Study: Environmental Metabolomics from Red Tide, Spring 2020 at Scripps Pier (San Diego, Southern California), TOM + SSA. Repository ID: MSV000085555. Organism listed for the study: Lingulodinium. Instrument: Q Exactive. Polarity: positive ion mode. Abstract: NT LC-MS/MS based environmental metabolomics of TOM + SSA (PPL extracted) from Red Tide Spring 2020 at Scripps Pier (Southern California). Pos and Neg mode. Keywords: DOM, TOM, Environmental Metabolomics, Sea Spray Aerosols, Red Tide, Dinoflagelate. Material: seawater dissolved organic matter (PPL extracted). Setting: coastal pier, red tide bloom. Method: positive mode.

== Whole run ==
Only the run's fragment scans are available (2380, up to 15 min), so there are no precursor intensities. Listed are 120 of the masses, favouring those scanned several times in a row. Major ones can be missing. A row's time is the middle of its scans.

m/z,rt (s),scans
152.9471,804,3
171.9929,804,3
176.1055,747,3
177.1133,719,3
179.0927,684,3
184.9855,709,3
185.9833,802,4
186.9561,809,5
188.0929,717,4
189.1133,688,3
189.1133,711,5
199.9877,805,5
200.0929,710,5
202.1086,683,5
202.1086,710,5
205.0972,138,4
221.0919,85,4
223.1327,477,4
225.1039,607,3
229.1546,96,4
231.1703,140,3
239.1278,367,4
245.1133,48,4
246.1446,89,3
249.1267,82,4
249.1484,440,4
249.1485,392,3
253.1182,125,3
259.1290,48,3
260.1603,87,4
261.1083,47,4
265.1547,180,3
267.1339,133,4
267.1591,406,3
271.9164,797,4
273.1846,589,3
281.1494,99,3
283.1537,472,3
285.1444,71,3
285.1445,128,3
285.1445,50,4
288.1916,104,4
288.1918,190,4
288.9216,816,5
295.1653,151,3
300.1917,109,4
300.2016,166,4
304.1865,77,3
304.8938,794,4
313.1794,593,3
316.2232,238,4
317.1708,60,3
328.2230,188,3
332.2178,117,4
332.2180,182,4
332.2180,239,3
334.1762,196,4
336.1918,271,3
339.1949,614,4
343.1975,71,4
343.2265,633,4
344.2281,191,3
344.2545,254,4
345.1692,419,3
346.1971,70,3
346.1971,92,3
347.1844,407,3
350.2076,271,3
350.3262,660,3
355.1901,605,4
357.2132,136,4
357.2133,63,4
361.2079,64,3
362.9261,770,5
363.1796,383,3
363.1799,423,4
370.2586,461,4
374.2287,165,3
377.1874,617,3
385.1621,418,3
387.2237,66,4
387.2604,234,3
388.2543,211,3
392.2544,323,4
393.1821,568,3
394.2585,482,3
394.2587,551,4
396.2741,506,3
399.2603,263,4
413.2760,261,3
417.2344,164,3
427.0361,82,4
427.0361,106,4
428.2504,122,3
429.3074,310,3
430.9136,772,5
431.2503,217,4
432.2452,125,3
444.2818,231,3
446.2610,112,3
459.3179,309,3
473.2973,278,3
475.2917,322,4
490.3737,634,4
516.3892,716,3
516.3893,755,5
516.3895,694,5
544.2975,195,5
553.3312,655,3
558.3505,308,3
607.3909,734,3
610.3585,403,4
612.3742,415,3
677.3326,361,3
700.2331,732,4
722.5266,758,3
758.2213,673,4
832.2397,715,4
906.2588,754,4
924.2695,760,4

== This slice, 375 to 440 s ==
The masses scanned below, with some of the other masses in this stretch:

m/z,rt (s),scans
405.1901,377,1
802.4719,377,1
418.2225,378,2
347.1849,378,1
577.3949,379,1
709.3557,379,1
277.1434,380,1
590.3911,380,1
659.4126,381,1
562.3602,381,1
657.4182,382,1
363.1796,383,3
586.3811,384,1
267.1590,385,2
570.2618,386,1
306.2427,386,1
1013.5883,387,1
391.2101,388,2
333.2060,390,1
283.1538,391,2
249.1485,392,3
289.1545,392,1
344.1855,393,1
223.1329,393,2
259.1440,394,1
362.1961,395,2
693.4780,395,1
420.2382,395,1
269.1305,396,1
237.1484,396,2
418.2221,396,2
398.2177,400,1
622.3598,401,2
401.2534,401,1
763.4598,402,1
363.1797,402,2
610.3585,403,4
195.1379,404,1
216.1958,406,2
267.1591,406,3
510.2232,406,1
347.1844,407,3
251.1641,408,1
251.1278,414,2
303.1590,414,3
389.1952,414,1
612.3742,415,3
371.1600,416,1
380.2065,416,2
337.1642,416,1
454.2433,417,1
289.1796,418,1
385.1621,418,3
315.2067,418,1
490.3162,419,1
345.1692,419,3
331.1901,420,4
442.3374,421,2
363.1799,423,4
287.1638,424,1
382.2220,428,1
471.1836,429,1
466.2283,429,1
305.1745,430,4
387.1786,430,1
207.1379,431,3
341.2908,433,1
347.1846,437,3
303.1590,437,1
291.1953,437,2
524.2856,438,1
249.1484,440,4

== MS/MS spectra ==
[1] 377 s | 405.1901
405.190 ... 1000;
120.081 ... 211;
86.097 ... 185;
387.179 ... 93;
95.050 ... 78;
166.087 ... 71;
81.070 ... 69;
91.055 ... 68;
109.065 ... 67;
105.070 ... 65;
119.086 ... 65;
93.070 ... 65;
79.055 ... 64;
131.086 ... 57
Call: Precursor loses H2O to 387.179. Fragments with one fitting formula: 166.087 C9H12NO2+, 131.086 C10H11+, 119.086 C9H11+, 109.065 C7H9O+, 105.070 C8H9+, 95.050 C6H7O+, 93.070 C7H9+, 91.055 C7H7+, 86.097 C5H12N+, 81.070 C6H9+, 79.055 C6H7+. Possible markers: 91.055 (benzyl or tropylium), 86.097 (leucine or isoleucine immonium). No confident formula. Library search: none.

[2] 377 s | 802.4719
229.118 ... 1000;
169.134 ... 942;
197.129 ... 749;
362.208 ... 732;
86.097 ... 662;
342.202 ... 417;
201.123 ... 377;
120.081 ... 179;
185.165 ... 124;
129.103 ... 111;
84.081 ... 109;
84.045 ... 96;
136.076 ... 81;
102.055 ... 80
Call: Fragments with one fitting formula: 169.134 C9H17N2O+, 136.076 C8H10NO+, 102.055 C4H8NO2+, 86.097 C5H12N+, 84.081 C5H10N+, 84.045 C4H6NO+. Possible markers: 86.097 (leucine or isoleucine immonium). No confident formula. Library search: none.

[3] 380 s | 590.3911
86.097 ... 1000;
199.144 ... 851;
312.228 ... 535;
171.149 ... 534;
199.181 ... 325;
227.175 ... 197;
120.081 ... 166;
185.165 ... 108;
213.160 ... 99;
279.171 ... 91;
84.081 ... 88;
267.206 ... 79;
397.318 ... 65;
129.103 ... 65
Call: C31H52N5O6+; most likely C31H51N5O6 as [M+H]+. No structure assigned.
Peak assignments:
- 84.081 C5H10N+
- 86.097 C5H12N+
- 171.149 C9H19N2O+
- 185.165 C10H21N2O+
- 199.144 C10H19N2O2+
- 199.181 C11H23N2O+
- 213.160 C11H21N2O2+
- 227.175 C12H23N2O2+
- 267.206 C15H27N2O2+
- 279.171 C15H23N2O3+
- 312.228 C16H30N3O3+
- 397.318 C21H41N4O3+ loss of C10H11NO3

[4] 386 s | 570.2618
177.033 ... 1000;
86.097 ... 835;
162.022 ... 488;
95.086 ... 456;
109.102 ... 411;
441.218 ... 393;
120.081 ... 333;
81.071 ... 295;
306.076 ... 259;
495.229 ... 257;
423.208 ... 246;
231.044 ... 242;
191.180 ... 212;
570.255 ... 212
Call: Fragments with one fitting formula: 109.102 C8H13+, 95.086 C7H11+, 86.097 C5H12N+, 81.071 C6H9+. Possible markers: 86.097 (leucine or isoleucine immonium). No confident formula. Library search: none.

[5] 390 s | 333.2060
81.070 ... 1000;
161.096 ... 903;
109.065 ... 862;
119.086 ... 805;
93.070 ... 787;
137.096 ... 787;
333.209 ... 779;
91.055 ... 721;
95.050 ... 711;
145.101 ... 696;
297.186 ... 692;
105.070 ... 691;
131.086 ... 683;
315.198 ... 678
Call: Composition C20H29O4+; not identified further.
Peak assignments:
- 81.070 C6H9+
- 91.055 C7H7+
- 93.070 C7H9+
- 95.050 C6H7O+
- 105.070 C8H9+
- 109.065 C7H9O+
- 119.086 C9H11+
- 131.086 C10H11+
- 137.096 C9H13O+ loss of C11H16O3
- 145.101 C11H13+ loss of C9H16O4
- 161.096 C11H13O+ loss of C9H16O3
- 333.209 C20H29O4+ (precursor)

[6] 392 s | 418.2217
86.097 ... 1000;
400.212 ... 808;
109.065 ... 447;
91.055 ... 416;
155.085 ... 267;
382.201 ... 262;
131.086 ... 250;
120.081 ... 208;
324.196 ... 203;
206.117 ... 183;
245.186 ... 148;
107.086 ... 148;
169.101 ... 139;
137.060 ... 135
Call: Composition C23H32NO6+; not identified further.
Peak assignments:
- 86.097 C5H12N+
- 91.055 C7H7+
- 107.086 C8H11+
- 109.065 C7H9O+
- 131.086 C10H11+
- 137.060 C8H9O2+
- 155.085 C12H11+
- 169.101 C13H13+
- 206.117 C12H16NO2+
- 324.196 C21H26NO2+ loss of C2H6O4
- 382.201 C23H28NO4+ loss of 2 H2O
- 400.212 C23H30NO5+ loss of H2O

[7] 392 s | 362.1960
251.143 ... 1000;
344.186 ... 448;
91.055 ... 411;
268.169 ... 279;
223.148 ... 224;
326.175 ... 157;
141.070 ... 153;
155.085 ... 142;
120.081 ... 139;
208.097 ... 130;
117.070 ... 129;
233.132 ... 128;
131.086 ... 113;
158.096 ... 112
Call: Composition C20H28NO5+; not identified further.
Peak assignments:
- 91.055 C7H7+
- 117.070 C9H9+
- 131.086 C10H11+
- 141.070 C11H9+
- 155.085 C12H11+
- 158.096 C11H12N+
- 208.097 C11H14NO3+ loss of C9H14O2
- 223.148 C17H19+ loss of C3H9NO5
- 233.132 C18H17+
- 251.143 C18H19O+
- 268.169 C18H22NO+ loss of C2H6O4
- 326.175 C20H24NO3+ loss of 2 H2O
- 344.186 C20H26NO4+ loss of H2O

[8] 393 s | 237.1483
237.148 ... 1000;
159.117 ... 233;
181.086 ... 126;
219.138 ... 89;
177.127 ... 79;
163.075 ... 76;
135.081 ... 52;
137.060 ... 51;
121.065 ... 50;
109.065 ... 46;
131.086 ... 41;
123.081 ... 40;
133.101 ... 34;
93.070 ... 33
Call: C14H21O3+; most likely C14H20O3 as [M+H]+. No structure assigned.
Peak assignments:
- 93.070 C7H9+ loss of C7H12O3
- 109.065 C7H9O+ loss of C7H12O2
- 121.065 C8H9O+ loss of C6H12O2
- 123.081 C8H11O+ loss of C6H10O2
- 131.086 C10H11+ loss of C4H10O3
- 133.101 C10H13+ loss of C4H8O3
- 135.081 C9H11O+ loss of C5H10O2
- 137.060 C8H9O2+ loss of C6H12O
- 159.117 C12H15+ loss of C2H6O3
- 163.075 C10H11O2+ loss of C4H10O
- 177.127 C12H17O+ loss of C2H4O2
- 181.086 C10H13O3+ loss of C4H8
- 219.138 C14H19O2+ loss of H2O
- 237.148 C14H21O3+ (precursor)

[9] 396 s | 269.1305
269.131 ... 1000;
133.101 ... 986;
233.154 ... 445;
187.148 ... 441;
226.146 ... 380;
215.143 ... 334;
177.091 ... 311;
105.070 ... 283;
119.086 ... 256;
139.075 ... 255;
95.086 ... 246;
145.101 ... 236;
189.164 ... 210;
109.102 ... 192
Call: Precursor loses HCl to 233.154, HPO3 to 189.164. Fragments with one fitting formula: 145.101 C11H13+, 133.101 C10H13+, 119.086 C9H11+, 109.102 C8H13+, 105.070 C8H9+, 95.086 C7H11+. Candidate ion formulas, none certain: C15H22ClO2+, score 0.22. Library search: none.

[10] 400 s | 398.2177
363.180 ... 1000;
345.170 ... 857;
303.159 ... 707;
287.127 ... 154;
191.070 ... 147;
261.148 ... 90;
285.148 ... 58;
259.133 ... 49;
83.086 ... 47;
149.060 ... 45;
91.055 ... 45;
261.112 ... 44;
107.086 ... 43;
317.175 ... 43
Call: C20H32NO7+; most likely C20H28O7 as [M+NH4]+. No structure assigned.
Peak assignments:
- 83.086 C6H11+
- 91.055 C7H7+
- 107.086 C8H11+
- 149.060 C9H9O2+
- 191.070 C11H11O3+
- 261.148 C16H21O3+ loss of C4H11NO4
- 285.148 C18H21O3+
- 287.127 C17H19O4+
- 303.159 C18H23O4+
- 317.175 C19H25O4+
- 345.170 C20H25O5+ loss of 2 H2O + NH3
- 363.180 C20H27O6+ loss of H2O + NH3

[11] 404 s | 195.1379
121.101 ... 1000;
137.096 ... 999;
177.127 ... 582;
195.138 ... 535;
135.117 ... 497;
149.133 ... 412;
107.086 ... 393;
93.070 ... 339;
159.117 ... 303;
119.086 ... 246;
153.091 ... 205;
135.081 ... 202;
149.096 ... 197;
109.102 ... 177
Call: Composition C12H19O2+; not identified further.
Peak assignments:
- 93.070 C7H9+ loss of C5H10O2
- 107.086 C8H11+ loss of C4H8O2
- 109.102 C8H13+ loss of C4H6O2
- 119.086 C9H11+ loss of C3H8O2
- 121.101 C9H13+ loss of C3H6O2
- 135.081 C9H11O+ loss of C3H8O
- 135.117 C10H15+ loss of C2H4O2
- 137.096 C9H13O+ loss of C3H6O
- 149.096 C10H13O+ loss of C2H6O
- 149.133 C11H17+ loss of CH2O2
- 153.091 C9H13O2+ loss of C3H6
- 159.117 C12H15+ loss of 2 H2O
- 177.127 C12H17O+ loss of H2O
- 195.138 C12H19O2+ (precursor)

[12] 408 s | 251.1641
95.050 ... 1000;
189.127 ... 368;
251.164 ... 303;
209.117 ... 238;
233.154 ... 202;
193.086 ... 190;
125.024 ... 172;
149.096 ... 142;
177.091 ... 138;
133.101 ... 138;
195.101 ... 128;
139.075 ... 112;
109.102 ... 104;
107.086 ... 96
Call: Composition C15H23O3+; not identified further.
Peak assignments:
- 95.050 C6H7O+ loss of C9H16O2
- 107.086 C8H11+ loss of C7H12O3
- 109.102 C8H13+ loss of C7H10O3
- 125.024 C6H5O3+ loss of C9H18
- 133.101 C10H13+ loss of C5H10O3
- 139.075 C8H11O2+ loss of C7H12O
- 149.096 C10H13O+ loss of C5H10O2
- 177.091 C11H13O2+ loss of C4H10O
- 189.127 C13H17O+ loss of C2H6O2
- 193.086 C11H13O3+ loss of C4H10
- 195.101 C11H15O3+ loss of C4H8
- 209.117 C12H17O3+ loss of C3H6
- 233.154 C15H21O2+ loss of H2O
- 251.164 C15H23O3+ (precursor)

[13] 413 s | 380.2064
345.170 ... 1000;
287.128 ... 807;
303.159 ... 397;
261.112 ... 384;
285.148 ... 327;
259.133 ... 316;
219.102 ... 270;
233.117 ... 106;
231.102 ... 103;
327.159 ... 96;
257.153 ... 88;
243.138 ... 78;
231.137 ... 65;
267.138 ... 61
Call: C20H30NO6+; most likely C20H26O6 as [M+NH4]+. No structure assigned.
Peak assignments:
- 219.102 C13H15O3+ loss of C7H15NO3
- 231.102 C14H15O3+ loss of C6H15NO3
- 231.137 C15H19O2+ loss of C5H11NO4
- 233.117 C14H17O3+ loss of C6H13NO3
- 243.138 C16H19O2+ loss of C4H11NO4
- 257.153 C17H21O2+ loss of C3H9NO4
- 259.133 C16H19O3+ loss of C4H11NO3
- 261.112 C15H17O4+ loss of C5H13NO2
- 267.138 C18H19O2+
- 285.148 C18H21O3+
- 287.128 C17H19O4+
- 303.159 C18H23O4+ loss of C2H7NO2
- 327.159 C20H23O4+ loss of 2 H2O + NH3
- 345.170 C20H25O5+ loss of H2O + NH3

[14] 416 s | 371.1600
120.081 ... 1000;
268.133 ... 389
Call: C20H23N2O5+; most likely C20H22N2O5 as [M+H]+. No structure assigned. Class: Carboxylic acids and derivatives.
Peak assignments:
- 268.133 C17H18NO2+ loss of C3H5NO3

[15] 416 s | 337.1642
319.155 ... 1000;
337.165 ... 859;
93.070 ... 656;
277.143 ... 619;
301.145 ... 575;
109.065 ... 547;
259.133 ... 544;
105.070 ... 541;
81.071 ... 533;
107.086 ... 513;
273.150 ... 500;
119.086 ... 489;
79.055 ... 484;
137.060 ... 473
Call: C18H25O6+; most likely C18H24O6 as [M+H]+. No structure assigned.
Peak assignments:
- 79.055 C6H7+
- 81.071 C6H9+
- 93.070 C7H9+
- 105.070 C8H9+
- 107.086 C8H11+
- 109.065 C7H9O+
- 119.086 C9H11+
- 137.060 C8H9O2+
- 259.133 C16H19O3+ loss of C2H6O3
- 277.143 C16H21O4+ loss of C2H4O2
- 301.145 C18H21O4+ loss of 2 H2O
- 319.155 C18H23O5+ loss of H2O
- 337.165 C18H25O6+ (precursor)
Chance of each structure for C18H24O6 [M+H]+:
- CC1C2OC(=O)C3C(=O)C(C)(O)OC2C2CCCCC2C1(C)C3=O (0.06)
- cyclooctadecane-1,2,3,10,11,12-hexone, O=C1CCCCCCC(=O)C(=O)C(=O)CCCCCCC(=O)C1=O (0.05)
- not listed (0.89)

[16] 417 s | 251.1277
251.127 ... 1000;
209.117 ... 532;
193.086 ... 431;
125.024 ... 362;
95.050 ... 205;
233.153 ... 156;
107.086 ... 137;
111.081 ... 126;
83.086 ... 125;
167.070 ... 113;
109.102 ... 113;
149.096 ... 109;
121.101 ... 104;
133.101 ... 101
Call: Composition C14H19O4+; not identified further.
Peak assignments:
- 83.086 C6H11+ loss of C8H8O4
- 95.050 C6H7O+ loss of C8H12O3
- 107.086 C8H11+ loss of C6H8O4
- 109.102 C8H13+ loss of C6H6O4
- 111.081 C7H11O+ loss of C7H8O3
- 121.101 C9H13+ loss of C5H6O4
- 125.024 C6H5O3+ loss of C8H14O
- 133.101 C10H13+ loss of C4H6O4
- 149.096 C10H13O+ loss of C4H6O3
- 167.070 C9H11O3+ loss of C5H8O
- 193.086 C11H13O3+ loss of C3H6O
- 209.117 C12H17O3+ loss of C2H2O
- 251.127 C14H19O4+ (precursor)

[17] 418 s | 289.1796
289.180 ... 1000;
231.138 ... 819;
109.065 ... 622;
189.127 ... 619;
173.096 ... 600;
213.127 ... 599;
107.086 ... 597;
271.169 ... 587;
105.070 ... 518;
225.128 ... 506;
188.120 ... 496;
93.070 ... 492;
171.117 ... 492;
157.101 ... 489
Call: Composition C18H25O3+; not identified further.
Peak assignments:
- 93.070 C7H9+ loss of C11H16O3
- 105.070 C8H9+ loss of C10H16O3
- 107.086 C8H11+ loss of C10H14O3
- 109.065 C7H9O+ loss of C11H16O2
- 157.101 C12H13+ loss of C6H12O3
- 171.117 C13H15+ loss of C5H10O3
- 173.096 C12H13O+ loss of C6H12O2
- 188.120 C13H16O+•
- 189.127 C13H17O+ loss of C5H8O2
- 213.127 C15H17O+ loss of C3H8O2
- 225.128 C16H17O+
- 231.138 C15H19O2+ loss of C3H6O
- 271.169 C18H23O2+ loss of H2O
- 289.180 C18H25O3+ (precursor)
Chance of each structure for C18H24O3 [M+H]+:
- CC(=O)CCC1=C2CCC3(C)C(=O)CCC3C2CCC1=O (0.17)
- not listed (0.83)

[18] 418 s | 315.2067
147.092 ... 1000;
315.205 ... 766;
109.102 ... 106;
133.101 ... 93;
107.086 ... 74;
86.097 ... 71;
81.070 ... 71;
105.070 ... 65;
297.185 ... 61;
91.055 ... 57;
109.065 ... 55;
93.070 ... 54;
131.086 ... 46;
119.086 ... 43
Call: Composition C19H27N2O2+; not identified further.
Peak assignments:
- 81.070 C6H9+
- 86.097 C5H12N+
- 91.055 C7H7+
- 93.070 C7H9+
- 105.070 C8H9+
- 107.086 C8H11+
- 109.065 C7H9O+
- 109.102 C8H13+
- 119.086 C9H11+ loss of C10H16N2O2
- 131.086 C10H11+ loss of C9H16N2O2
- 133.101 C10H13+ loss of C9H14N2O2
- 147.092 C9H11N2+ loss of C10H16O2
- 315.205 C19H27N2O2+ (precursor)

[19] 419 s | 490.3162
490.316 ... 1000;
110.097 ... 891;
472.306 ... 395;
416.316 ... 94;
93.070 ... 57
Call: Composition C28H44NO6+; not identified further.
Peak assignments:
- 93.070 C7H9+
- 110.097 C7H12N+
- 416.316 C26H42NO3+ loss of C2H2O3
- 472.306 C28H42NO5+ loss of H2O
- 490.316 C28H44NO6+ (precursor)

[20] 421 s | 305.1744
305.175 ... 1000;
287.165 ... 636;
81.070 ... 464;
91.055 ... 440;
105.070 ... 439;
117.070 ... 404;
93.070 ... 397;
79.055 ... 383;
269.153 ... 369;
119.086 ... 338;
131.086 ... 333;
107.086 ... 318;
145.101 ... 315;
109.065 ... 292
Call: Composition C18H25O4+; not identified further.
Peak assignments:
- 79.055 C6H7+
- 81.070 C6H9+
- 91.055 C7H7+
- 93.070 C7H9+
- 105.070 C8H9+
- 107.086 C8H11+ loss of C10H14O4
- 109.065 C7H9O+ loss of C11H16O3
- 117.070 C9H9+ loss of C9H16O4
- 119.086 C9H11+ loss of C9H14O4
- 131.086 C10H11+ loss of C8H14O4
- 145.101 C11H13+ loss of C7H12O4
- 287.165 C18H23O3+ loss of H2O
- 305.175 C18H25O4+ (precursor)

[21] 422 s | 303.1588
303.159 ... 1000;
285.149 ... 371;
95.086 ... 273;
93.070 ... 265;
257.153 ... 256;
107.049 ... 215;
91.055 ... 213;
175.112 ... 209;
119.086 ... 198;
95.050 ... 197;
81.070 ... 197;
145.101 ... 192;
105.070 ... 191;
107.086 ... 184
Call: Composition C18H23O4+; not identified further.
Peak assignments:
- 81.070 C6H9+
- 91.055 C7H7+
- 93.070 C7H9+
- 95.050 C6H7O+
- 95.086 C7H11+
- 105.070 C8H9+ loss of C10H14O4
- 107.049 C7H7O+ loss of C11H16O3
- 107.086 C8H11+ loss of C10H12O4
- 119.086 C9H11+ loss of C9H12O4
- 145.101 C11H13+ loss of C7H10O4
- 175.112 C12H15O+ loss of C6H8O3
- 257.153 C17H21O2+ loss of CH2O2
- 285.149 C18H21O3+ loss of H2O
- 303.159 C18H23O4+ (precursor)

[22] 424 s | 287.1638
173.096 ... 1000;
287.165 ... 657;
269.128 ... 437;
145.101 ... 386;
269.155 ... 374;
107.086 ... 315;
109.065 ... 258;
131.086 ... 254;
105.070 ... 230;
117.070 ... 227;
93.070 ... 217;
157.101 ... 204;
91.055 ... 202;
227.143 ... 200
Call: Composition C18H23O3+; not identified further.
Peak assignments:
- 91.055 C7H7+ loss of C11H16O3
- 93.070 C7H9+ loss of C11H14O3
- 105.070 C8H9+ loss of C10H14O3
- 107.086 C8H11+ loss of C10H12O3
- 109.065 C7H9O+ loss of C11H14O2
- 117.070 C9H9+ loss of C9H14O3
- 131.086 C10H11+ loss of C8H12O3
- 145.101 C11H13+ loss of C7H10O3
- 157.101 C12H13+ loss of C6H10O3
- 173.096 C12H13O+ loss of C6H10O2
- 227.143 C16H19O+ loss of C2H4O2
- 269.155 C18H21O2+ loss of H2O
- 287.165 C18H23O3+ (precursor)

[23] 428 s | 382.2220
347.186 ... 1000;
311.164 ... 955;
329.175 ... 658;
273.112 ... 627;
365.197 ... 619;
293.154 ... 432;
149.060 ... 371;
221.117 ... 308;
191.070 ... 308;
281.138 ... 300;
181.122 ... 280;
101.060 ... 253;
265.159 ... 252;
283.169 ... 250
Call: C20H32NO6+; most likely C20H28O6 as [M+NH4]+. No structure assigned.
Peak assignments:
- 101.060 C5H9O2+
- 149.060 C9H9O2+
- 181.122 C11H17O2+
- 191.070 C11H11O3+ loss of C9H21NO3
- 221.117 C13H17O3+ loss of C7H15NO3
- 265.159 C19H21O+
- 281.138 C15H21O5+ loss of C5H11NO
- 283.169 C19H23O2+
- 293.154 C20H21O2+
- 311.164 C20H23O3+
- 329.175 C20H25O4+ loss of 2 H2O + NH3
- 347.186 C20H27O5+ loss of H2O + NH3
- 365.197 C20H29O6+ loss of NH3

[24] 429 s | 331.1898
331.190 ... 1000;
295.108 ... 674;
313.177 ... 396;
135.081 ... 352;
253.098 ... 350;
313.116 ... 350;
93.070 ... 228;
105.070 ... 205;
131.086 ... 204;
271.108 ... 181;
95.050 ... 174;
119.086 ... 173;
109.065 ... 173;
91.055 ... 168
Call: Composition C20H27O4+; not identified further.
Peak assignments:
- 91.055 C7H7+
- 93.070 C7H9+
- 95.050 C6H7O+
- 105.070 C8H9+
- 109.065 C7H9O+
- 119.086 C9H11+
- 131.086 C10H11+
- 135.081 C9H11O+ loss of C11H16O3
- 331.190 C20H27O4+ (precursor)

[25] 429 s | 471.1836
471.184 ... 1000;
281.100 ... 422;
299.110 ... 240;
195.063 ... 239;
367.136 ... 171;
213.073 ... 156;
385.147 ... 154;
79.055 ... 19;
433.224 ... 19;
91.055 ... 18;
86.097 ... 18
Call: [M+Na]+ of C20H32O11, probably CC(O)CC(=O)OC(C)CC(=O)OC(C)CC(=O)OC(C)CC(=O)OC(C)CC(=O)O. Class: Carboxylic acids and derivatives.
Peak assignments:
- 79.055 C6H7+
- 91.055 C7H7+
- 195.063 C8H12NaO4+
- 213.073 C8H14NaO5+
- 281.100 C12H18NaO6+ loss of C8H14O5
- 299.110 C12H20NaO7+ loss of C8H12O4
- 367.136 C16H24NaO8+ loss of C4H8O3
- 385.147 C16H26NaO9+ loss of C4H6O2
- 471.184 C20H32NaO11+ (precursor)
Chance of each structure for C20H32O11 [M+Na]+:
- CC(O)CC(=O)OC(C)CC(=O)OC(C)CC(=O)OC(C)CC(=O)OC(C)CC(=O)O (0.77)
- not listed (0.23)

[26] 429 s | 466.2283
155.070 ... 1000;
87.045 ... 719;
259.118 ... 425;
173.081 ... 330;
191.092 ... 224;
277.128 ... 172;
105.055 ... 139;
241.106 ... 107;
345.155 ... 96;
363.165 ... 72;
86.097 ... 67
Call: Elutes with scan 25, and the two masses fit one molecule, C20H32O11, as [M+Na]+ there and [M+NH4]+ here. That would make the ion C20H36NO11+.
Peak assignments:
- 87.045 C4H7O2+
- 105.055 C4H9O3+
- 155.070 C8H11O3+
- 173.081 C8H13O4+
- 191.092 C8H15O5+
- 259.118 C12H19O6+
- 277.128 C12H21O7+ loss of C8H15NO4
- 345.155 C16H25O8+ loss of C4H11NO3
- 363.165 C16H27O9+ loss of C4H9NO2

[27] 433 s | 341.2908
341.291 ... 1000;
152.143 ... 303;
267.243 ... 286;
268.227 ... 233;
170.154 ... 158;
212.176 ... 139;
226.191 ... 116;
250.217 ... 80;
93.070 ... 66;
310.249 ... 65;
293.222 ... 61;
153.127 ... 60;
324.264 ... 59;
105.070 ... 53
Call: Composition C18H37N4O2+; not identified further.
Peak assignments:
- 93.070 C7H9+
- 105.070 C8H9+
- 152.143 C10H18N+ loss of C8H19N3O2
- 153.127 C10H17O+ loss of C8H20N4O
- 170.154 C10H20NO+ loss of C8H17N3O
- 212.176 C11H22N3O+ loss of C7H15NO
- 226.191 C12H24N3O+ loss of C6H13NO
- 250.217 C16H28NO+ loss of C2H9N3O
- 267.243 C16H31N2O+ loss of C2H6N2O
- 268.227 C16H30NO2+ loss of C2H7N3
- 310.249 C17H32N3O2+ loss of CH5N
- 324.264 C18H34N3O2+ loss of NH3
- 341.291 C18H37N4O2+ (precursor)

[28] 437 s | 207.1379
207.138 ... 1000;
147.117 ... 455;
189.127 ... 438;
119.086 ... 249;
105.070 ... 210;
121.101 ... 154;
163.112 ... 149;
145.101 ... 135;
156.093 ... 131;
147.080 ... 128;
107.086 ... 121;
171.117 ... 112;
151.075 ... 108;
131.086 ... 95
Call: C13H19O2+; most likely C13H18O2 as [M+H]+. No structure assigned.
Peak assignments:
- 105.070 C8H9+ loss of C5H10O2
- 107.086 C8H11+ loss of C5H8O2
- 119.086 C9H11+ loss of C4H8O2
- 121.101 C9H13+ loss of C4H6O2
- 131.086 C10H11+ loss of C3H8O2
- 145.101 C11H13+ loss of C2H6O2
- 147.080 C10H11O+ loss of C3H8O
- 147.117 C11H15+ loss of C2H4O2
- 151.075 C9H11O2+ loss of C4H8
- 156.093 C12H12+•
- 163.112 C11H15O+ loss of C2H4O
- 171.117 C13H15+ loss of 2 H2O
- 189.127 C13H17O+ loss of H2O
- 207.138 C13H19O2+ (precursor)
Chance of each structure for C13H18O2 [M+H]+:
- CC1=CCC2(O1)C(C)=CC(=O)CC2(C)C (0.03)
- 4-Oxo-b-ionone, CC(=O)C=CC1=C(C)C(=O)CCC1(C)C (0.03)
- 3,5,5-trimethyl-4-[(E)-3-oxobut-1-enyl]cyclohex-2-en-1-one, CC(=O)C=CC1C(C)=CC(=O)CC1(C)C (0.03)
- C=C1C=CCC(C)(C)C1(O)C=CC(C)=O (0.03)
- not listed (0.88)

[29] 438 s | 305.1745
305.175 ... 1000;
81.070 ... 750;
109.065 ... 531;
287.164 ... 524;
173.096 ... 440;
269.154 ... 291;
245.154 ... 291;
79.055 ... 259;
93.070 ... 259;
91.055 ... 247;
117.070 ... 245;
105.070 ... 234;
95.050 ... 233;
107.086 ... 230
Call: Composition C18H25O4+; not identified further.
Peak assignments:
- 79.055 C6H7+
- 81.070 C6H9+
- 91.055 C7H7+
- 93.070 C7H9+
- 95.050 C6H7O+
- 105.070 C8H9+
- 107.086 C8H11+ loss of C10H14O4
- 109.065 C7H9O+ loss of C11H16O3
- 117.070 C9H9+ loss of C9H16O4
- 173.096 C12H13O+ loss of C6H12O3
- 245.154 C16H21O2+ loss of C2H4O2
- 269.154 C18H21O2+ loss of 2 H2O
- 287.164 C18H23O3+ loss of H2O
- 305.175 C18H25O4+ (precursor)

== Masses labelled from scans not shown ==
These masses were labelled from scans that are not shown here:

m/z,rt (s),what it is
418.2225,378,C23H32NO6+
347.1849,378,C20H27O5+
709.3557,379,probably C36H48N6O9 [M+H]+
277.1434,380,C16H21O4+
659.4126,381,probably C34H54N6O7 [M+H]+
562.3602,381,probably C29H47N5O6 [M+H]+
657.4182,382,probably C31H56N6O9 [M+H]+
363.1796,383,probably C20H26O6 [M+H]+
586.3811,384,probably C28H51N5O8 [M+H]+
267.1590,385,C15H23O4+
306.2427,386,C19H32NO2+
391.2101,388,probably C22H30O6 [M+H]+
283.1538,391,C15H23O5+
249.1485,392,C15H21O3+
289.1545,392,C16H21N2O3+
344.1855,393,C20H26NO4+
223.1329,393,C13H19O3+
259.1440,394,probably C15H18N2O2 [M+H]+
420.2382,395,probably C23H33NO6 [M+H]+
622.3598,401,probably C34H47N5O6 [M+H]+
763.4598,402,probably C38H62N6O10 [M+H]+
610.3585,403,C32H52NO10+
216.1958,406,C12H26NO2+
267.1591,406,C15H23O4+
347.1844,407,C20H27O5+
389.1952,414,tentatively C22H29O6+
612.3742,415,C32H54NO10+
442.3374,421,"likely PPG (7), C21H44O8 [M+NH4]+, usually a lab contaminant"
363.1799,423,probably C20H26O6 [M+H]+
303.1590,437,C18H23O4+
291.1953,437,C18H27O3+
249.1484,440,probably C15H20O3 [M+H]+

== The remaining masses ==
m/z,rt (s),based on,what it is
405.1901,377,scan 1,unknown
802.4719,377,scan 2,unknown
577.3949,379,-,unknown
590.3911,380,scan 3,probably C31H51N5O6 [M+H]+
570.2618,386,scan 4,unknown
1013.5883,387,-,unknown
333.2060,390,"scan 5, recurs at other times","C20H29O4+ (perhaps background, or a peak's tail)"
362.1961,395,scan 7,C20H28NO5+
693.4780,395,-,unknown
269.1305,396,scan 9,unknown
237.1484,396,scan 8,probably C14H20O3 [M+H]+
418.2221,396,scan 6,C23H32NO6+
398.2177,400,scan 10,probably C20H28O7 [M+NH4]+
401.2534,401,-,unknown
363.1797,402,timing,probably [M+H-H2O]+ of the molecule that gives 398.2177 (C20H28O7)
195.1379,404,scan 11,C12H19O2+
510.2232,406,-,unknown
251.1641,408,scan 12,C15H23O3+
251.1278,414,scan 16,C14H19O4+
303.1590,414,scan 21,C18H23O4+
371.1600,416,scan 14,probably C20H22N2O5 [M+H]+
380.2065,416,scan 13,probably C20H26O6 [M+NH4]+
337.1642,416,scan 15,probably C18H24O6 [M+H]+
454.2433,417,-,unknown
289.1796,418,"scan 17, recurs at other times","C18H25O3+ (perhaps background, or a peak's tail)"
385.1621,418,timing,probably [M+Na]+ of the molecule that gives 380.2065 (C20H26O6)
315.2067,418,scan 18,C19H27N2O2+
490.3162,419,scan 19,C28H44NO6+
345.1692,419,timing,probably [M+H-H2O]+ of the molecule that gives 380.2065 (C20H26O6)
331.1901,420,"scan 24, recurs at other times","C20H27O4+ (perhaps background, or a peak's tail)"
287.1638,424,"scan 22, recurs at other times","C18H23O3+ (perhaps background, or a peak's tail)"
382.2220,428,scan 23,probably C20H28O6 [M+NH4]+
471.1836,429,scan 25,"likely CC(O)CC(=O)OC(C)CC(=O)OC(C)CC(=O)OC(C)CC(=O)OC(C)CC(=O)O, C20H32O11 [M+Na]+"
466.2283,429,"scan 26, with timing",probably [M+NH4]+ of the molecule that gives 471.1836 (C20H32O11)
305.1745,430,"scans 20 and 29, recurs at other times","C18H25O4+ (perhaps background, or a peak's tail)"
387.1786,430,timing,probably [M+Na]+ of the molecule that gives 382.2220 (C20H28O6)
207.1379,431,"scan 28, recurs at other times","probably C13H18O2 [M+H]+ (perhaps background, or a peak's tail)"
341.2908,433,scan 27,C18H37N4O2+
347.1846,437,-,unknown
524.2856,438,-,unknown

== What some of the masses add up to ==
- At 400 s, 2 masses probably come from one molecule, C20H28O7: 398.2177 [M+NH4]+ and 363.1797 [M+H-H2O]+.
- At 416 s, 3 masses probably come from one molecule, C20H26O6: 380.2065 [M+NH4]+, 385.1621 [M+Na]+ and 345.1692 [M+H-H2O]+.
- At 428 s, 2 masses probably come from one molecule, C20H28O6: 382.2220 [M+NH4]+ and 387.1786 [M+Na]+.
- At 429 s, 2 masses probably come from one molecule, likely CC(O)CC(=O)OC(C)CC(=O)OC(C)CC(=O)OC(C)CC(=O)OC(C)CC(=O)O (C20H32O11): 471.1836 [M+Na]+ and 466.2283 [M+NH4]+.